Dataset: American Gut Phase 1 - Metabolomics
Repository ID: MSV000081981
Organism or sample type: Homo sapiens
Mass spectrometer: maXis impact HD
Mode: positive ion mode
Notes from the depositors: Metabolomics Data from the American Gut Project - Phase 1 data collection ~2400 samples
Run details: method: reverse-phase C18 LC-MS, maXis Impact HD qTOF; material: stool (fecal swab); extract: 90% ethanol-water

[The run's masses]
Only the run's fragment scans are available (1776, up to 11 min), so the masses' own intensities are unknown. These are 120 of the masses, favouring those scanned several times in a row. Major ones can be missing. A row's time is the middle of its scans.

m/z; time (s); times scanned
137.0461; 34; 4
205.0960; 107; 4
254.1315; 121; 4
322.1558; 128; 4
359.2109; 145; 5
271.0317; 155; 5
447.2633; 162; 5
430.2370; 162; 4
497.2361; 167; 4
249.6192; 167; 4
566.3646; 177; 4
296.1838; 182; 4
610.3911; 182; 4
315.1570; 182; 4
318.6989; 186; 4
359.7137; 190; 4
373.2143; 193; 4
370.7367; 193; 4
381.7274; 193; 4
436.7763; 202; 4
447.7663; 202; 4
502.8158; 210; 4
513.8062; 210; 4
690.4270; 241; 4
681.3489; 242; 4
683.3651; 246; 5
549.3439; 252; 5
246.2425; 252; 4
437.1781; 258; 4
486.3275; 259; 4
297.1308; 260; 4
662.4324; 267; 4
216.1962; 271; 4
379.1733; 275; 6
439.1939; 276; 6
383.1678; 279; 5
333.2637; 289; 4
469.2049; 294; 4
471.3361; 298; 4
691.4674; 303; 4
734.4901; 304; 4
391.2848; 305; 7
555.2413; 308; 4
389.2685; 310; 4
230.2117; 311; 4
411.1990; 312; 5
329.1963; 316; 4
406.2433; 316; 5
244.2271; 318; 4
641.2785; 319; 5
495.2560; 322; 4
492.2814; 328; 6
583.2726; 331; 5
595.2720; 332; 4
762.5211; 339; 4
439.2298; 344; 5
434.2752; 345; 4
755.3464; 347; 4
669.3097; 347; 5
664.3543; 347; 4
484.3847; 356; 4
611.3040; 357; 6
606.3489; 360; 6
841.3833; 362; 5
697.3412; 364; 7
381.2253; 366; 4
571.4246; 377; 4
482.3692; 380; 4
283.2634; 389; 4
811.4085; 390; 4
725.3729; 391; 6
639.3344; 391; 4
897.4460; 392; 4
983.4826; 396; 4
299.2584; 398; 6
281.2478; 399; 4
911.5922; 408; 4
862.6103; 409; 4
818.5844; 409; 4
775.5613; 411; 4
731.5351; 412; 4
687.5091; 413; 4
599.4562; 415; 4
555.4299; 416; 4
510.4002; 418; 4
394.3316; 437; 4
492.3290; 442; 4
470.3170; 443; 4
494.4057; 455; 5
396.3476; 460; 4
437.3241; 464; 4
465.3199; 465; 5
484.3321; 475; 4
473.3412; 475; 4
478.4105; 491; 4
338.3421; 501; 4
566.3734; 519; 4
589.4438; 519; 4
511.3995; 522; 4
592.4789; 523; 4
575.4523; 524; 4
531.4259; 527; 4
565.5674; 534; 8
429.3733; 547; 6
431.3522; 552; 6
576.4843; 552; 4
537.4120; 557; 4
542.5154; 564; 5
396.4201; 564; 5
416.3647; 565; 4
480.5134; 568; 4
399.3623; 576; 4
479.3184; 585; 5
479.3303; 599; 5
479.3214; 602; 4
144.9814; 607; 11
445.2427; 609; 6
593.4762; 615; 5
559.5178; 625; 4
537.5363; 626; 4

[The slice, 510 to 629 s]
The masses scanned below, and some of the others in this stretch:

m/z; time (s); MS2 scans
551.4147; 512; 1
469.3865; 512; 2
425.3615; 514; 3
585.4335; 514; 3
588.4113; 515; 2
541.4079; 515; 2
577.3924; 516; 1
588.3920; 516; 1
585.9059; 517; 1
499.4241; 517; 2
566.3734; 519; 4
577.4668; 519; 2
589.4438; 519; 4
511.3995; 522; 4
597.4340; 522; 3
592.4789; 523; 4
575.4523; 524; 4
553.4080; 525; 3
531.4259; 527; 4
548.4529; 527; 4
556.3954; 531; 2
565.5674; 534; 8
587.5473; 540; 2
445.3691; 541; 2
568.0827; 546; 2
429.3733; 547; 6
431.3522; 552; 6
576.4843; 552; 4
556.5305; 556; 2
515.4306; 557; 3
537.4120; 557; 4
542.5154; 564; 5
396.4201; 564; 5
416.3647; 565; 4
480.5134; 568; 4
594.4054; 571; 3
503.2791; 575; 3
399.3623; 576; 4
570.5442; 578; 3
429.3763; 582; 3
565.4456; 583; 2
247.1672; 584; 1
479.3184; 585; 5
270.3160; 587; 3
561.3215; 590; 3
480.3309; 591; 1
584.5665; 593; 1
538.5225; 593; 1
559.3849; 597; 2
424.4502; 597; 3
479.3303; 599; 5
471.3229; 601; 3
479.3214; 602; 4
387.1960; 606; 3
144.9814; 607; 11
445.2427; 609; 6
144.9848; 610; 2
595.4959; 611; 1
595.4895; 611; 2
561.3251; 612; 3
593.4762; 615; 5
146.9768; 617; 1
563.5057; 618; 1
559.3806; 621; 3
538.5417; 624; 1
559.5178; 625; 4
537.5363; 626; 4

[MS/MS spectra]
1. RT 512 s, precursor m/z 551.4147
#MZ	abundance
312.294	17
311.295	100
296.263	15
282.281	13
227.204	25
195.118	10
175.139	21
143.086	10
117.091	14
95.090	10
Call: Fragments with one fitting formula: 143.086 C11H11+.

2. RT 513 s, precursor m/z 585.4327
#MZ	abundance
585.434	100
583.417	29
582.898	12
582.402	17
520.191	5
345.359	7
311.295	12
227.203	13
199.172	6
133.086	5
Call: Tentative composition C31H62NaO8+. A better scan would help confirm this.

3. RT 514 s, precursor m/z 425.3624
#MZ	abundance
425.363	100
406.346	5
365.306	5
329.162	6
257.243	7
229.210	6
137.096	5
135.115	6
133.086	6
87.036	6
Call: Tentative composition C26H49O4+. A better scan would help confirm this.

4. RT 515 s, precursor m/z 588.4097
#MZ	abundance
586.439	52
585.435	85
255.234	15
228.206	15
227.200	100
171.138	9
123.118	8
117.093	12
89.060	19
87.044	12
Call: Tentative composition C31H58NO9+. A better scan would help confirm this.

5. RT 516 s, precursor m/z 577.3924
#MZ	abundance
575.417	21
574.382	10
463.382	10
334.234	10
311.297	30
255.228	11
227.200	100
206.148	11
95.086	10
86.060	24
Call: Tentative composition C30H57O10+. A better scan would help confirm this.
Structure candidates for C30H56O10 [M+H]+, most likely first:
  C=C(C)C(=O)OCCOCCOCCOCCOCCOCCOCCOC(=O)CCCCCCCCCCC (0.10)
  CCCCCCCCCCCC(O)CC(=O)OC(CCCCCCC)CC(=O)OC1OC(CO)C(O)C(O)C1O (0.08)
  CCCCCCCCCCCC(CC(=O)OC(=O)CC(O)CCCCCCC)OC1OC(CO)C(O)C(O)C1O (0.03)
  other (0.79)
Peak formulas, by exact mass:
  227.200 = C14H27O2+
  95.086 = C7H11+

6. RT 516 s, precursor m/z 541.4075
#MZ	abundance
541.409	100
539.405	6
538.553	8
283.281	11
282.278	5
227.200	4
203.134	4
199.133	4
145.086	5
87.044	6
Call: Tentative composition C29H58NaO7+. Another ion of the same compound would help confirm this.

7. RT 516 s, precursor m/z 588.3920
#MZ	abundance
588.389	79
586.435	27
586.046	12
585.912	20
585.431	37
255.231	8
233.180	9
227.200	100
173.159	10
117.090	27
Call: Tentative composition C34H54NO7+. A better scan would help confirm this.
Structure candidates for C34H50O7 [M+NH4]+, most likely first:
  carbenoxolone, CC1(C(=O)O)CCC2(C)CCC3(C)C(=CC(=O)C4C5(C)CCC(OC(=O)CCC(=O)O)C(C)(C)C5CCC43C)C2C1 (0.22)
  other (0.78)
Peak formulas, by exact mass:
  588.389 = precursor
  255.231 = C16H31O2+
  227.200 = C14H27O2+
  117.090 = C6H13O2+

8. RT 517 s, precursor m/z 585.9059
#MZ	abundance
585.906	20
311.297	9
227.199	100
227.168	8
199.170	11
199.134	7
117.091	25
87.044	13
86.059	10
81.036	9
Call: Fragments with one fitting formula: 117.091 C6H13O2+, 87.044 C4H7O2+.

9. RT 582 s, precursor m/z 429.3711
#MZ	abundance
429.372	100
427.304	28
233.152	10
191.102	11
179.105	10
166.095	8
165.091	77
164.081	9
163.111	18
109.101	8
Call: Tentative composition C29H49O2+.
Peak formulas, by exact mass:
  429.372 = precursor
  233.152 = C15H21O2+
  165.091 = C10H13O2+
  163.111 = C11H15O+
  109.101 = C8H13+

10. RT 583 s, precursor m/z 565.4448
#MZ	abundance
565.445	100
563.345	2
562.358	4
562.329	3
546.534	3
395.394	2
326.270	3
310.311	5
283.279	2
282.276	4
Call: Tentative composition C32H62NaO6+. Another ion of the same compound would help confirm this.

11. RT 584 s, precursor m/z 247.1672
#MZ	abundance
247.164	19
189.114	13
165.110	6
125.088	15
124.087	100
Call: Tentative composition C12H19N6+.
Peak formulas, by exact mass:
  247.164 = precursor
  189.114 = C10H13N4+
  124.087 = C6H10N3+

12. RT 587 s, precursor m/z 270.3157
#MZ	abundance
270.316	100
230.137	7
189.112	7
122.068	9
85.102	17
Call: The ion is C18H40N+.

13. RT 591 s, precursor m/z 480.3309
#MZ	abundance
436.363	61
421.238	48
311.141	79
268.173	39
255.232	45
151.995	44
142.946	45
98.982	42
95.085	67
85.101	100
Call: Tentative composition C27H46NO6+.

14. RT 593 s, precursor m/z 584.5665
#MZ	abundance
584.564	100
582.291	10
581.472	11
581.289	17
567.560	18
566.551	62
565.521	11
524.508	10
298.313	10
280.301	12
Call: No annotation.

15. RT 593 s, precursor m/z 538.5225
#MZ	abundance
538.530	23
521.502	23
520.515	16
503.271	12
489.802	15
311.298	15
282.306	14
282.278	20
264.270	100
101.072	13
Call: The ion is C34H68NO3+. A better scan would help confirm this.

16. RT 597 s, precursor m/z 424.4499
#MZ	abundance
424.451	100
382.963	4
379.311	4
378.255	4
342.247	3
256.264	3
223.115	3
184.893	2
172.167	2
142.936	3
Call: Tentative composition C28H58NO+. A better scan would help confirm this.

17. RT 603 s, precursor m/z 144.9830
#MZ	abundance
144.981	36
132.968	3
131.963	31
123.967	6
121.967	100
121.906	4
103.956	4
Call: Reads as inorganic or metal-containing ion.

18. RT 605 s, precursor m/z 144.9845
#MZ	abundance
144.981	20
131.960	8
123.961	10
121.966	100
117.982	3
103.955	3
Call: Reads as inorganic or metal-containing ion. A better scan would help confirm this.

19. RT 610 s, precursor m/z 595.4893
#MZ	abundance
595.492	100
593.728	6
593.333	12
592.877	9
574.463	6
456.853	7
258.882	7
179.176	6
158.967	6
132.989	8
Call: Tentative composition C36H67O6+. A better scan would help confirm this.

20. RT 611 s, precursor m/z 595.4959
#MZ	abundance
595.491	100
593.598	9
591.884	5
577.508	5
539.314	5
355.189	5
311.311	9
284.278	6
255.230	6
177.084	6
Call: Tentative composition C36H67O6+. A better scan would help confirm this.

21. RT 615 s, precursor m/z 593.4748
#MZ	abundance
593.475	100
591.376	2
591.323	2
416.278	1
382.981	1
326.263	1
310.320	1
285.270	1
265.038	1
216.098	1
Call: Tentative composition C36H65O6+. A better scan would help confirm this.

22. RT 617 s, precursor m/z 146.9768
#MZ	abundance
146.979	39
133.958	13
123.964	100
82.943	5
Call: Reads as inorganic or metal-containing ion.

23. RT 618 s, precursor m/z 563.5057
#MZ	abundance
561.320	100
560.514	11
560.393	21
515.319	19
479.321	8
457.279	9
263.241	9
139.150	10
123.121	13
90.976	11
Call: The ion is C36H67O4+. A better scan would help confirm this. Some main peaks are unassigned, so the spectrum may be mixed.

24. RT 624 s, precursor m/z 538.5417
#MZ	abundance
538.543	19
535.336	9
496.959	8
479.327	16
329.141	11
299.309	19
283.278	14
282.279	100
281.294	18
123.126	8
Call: Tentative composition C34H69N2O2+. What was isolated is the M+1 isotope of that ion.

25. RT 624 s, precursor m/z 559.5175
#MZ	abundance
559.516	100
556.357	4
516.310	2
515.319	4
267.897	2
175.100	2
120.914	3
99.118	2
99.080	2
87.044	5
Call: Tentative composition C34H68N2NaO2+. Another ion of the same compound would help confirm this.

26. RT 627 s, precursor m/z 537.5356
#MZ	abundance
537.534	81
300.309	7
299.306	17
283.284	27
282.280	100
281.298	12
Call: Tentatively N-[2-(hexadecanoylamino)ethyl]hexadecanamide, CCCCCCCCCCCCCCCC(=O)NCCNC(=O)CCCCCCCCCCCCCCC or a related isomer (C34H68N2O2, [M+H]+). Class: Fatty Acyls. A better scan would help confirm this.
Peak formulas, by exact mass:
  537.534 = precursor
  299.306 = C18H39N2O+
  282.280 = C18H36NO+

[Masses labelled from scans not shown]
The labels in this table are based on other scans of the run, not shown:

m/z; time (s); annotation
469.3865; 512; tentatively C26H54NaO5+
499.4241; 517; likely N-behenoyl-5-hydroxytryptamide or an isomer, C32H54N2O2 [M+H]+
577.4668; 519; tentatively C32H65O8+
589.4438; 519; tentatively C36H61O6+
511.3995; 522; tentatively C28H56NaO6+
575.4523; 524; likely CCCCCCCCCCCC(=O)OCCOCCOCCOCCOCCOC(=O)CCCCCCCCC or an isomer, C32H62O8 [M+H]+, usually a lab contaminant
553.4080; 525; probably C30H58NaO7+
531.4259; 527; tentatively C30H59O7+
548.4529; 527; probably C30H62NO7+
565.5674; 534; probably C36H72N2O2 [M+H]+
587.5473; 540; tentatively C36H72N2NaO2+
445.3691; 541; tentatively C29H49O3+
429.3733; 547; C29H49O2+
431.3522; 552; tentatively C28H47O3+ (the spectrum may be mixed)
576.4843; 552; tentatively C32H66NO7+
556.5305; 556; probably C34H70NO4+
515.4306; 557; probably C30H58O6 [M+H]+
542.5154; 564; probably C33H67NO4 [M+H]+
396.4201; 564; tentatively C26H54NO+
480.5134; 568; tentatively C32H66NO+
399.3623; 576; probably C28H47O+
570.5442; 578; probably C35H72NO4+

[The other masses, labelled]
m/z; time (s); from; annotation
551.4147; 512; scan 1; unlabelled
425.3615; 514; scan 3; tentatively C26H49O4+
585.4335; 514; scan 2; tentatively C31H62NaO8+
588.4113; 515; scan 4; tentatively C31H58NO9+
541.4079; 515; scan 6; tentatively C29H58NaO7+
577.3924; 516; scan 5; tentatively C30H57O10+
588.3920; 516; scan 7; tentatively C34H54NO7+
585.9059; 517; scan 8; unlabelled
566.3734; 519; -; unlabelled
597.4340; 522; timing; probably [M+Na]+ of the molecule that gives 575.4523 (C32H62O8), usually a lab contaminant
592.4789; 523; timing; probably [M+NH4]+ of the molecule that gives 575.4523 (C32H62O8), usually a lab contaminant
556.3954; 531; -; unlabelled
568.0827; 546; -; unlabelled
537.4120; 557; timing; probably [M+Na]+ of the molecule that gives 515.4306 (C30H58O6)
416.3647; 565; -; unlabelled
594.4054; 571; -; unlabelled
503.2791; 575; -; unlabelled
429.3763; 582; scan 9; tentatively C29H49O2+
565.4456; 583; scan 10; tentatively C32H62NaO6+
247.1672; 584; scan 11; tentatively C12H19N6+
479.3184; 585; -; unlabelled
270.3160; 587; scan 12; probably C18H40N+
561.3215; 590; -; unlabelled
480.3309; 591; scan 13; tentatively C27H46NO6+
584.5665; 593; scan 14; unlabelled
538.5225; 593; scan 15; probably C34H68NO3+
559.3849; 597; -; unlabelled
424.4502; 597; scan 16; tentatively C28H58NO+
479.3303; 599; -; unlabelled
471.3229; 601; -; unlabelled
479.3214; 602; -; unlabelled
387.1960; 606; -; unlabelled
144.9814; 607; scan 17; probably an inorganic or metal-containing ion
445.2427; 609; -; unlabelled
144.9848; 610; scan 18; probably an inorganic or metal-containing ion
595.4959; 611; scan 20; tentatively C36H67O6+
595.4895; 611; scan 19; tentatively C36H67O6+
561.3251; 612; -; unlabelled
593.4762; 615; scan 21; tentatively C36H65O6+
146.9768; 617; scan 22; probably an inorganic or metal-containing ion
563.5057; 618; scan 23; probably C36H67O4+ (the spectrum may be mixed)
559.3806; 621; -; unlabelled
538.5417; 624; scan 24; perhaps an isotope peak of C34H69N2O2+
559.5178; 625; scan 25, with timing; probably [M+Na]+ of the molecule that gives 537.5363 (tentatively N-[2-(hexadecanoylamino)ethyl]hexadecanamide or an isomer), usually a lab contaminant
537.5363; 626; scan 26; tentatively N-[2-(hexadecanoylamino)ethyl]hexadecanamide or an isomer, C34H68N2O2 [M+H]+, usually a lab contaminant

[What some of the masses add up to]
- At 524 s, 3 masses probably come from one molecule, likely CCCCCCCCCCCC(=O)OCCOCCOCCOCCOCCOC(=O)CCCCCCCCC or an isomer (C32H62O8), usually a lab contaminant: 575.4523 [M+H]+, 597.4340 [M+Na]+ and 592.4789 [M+NH4]+.
- At 557 s, 2 masses probably come from one molecule, C30H58O6: 515.4306 [M+H]+ and 537.4120 [M+Na]+.
- At 626 s, 2 masses probably come from one molecule, tentatively N-[2-(hexadecanoylamino)ethyl]hexadecanamide or an isomer (C34H68N2O2), usually a lab contaminant: 537.5363 [M+H]+ and 559.5178 [M+Na]+.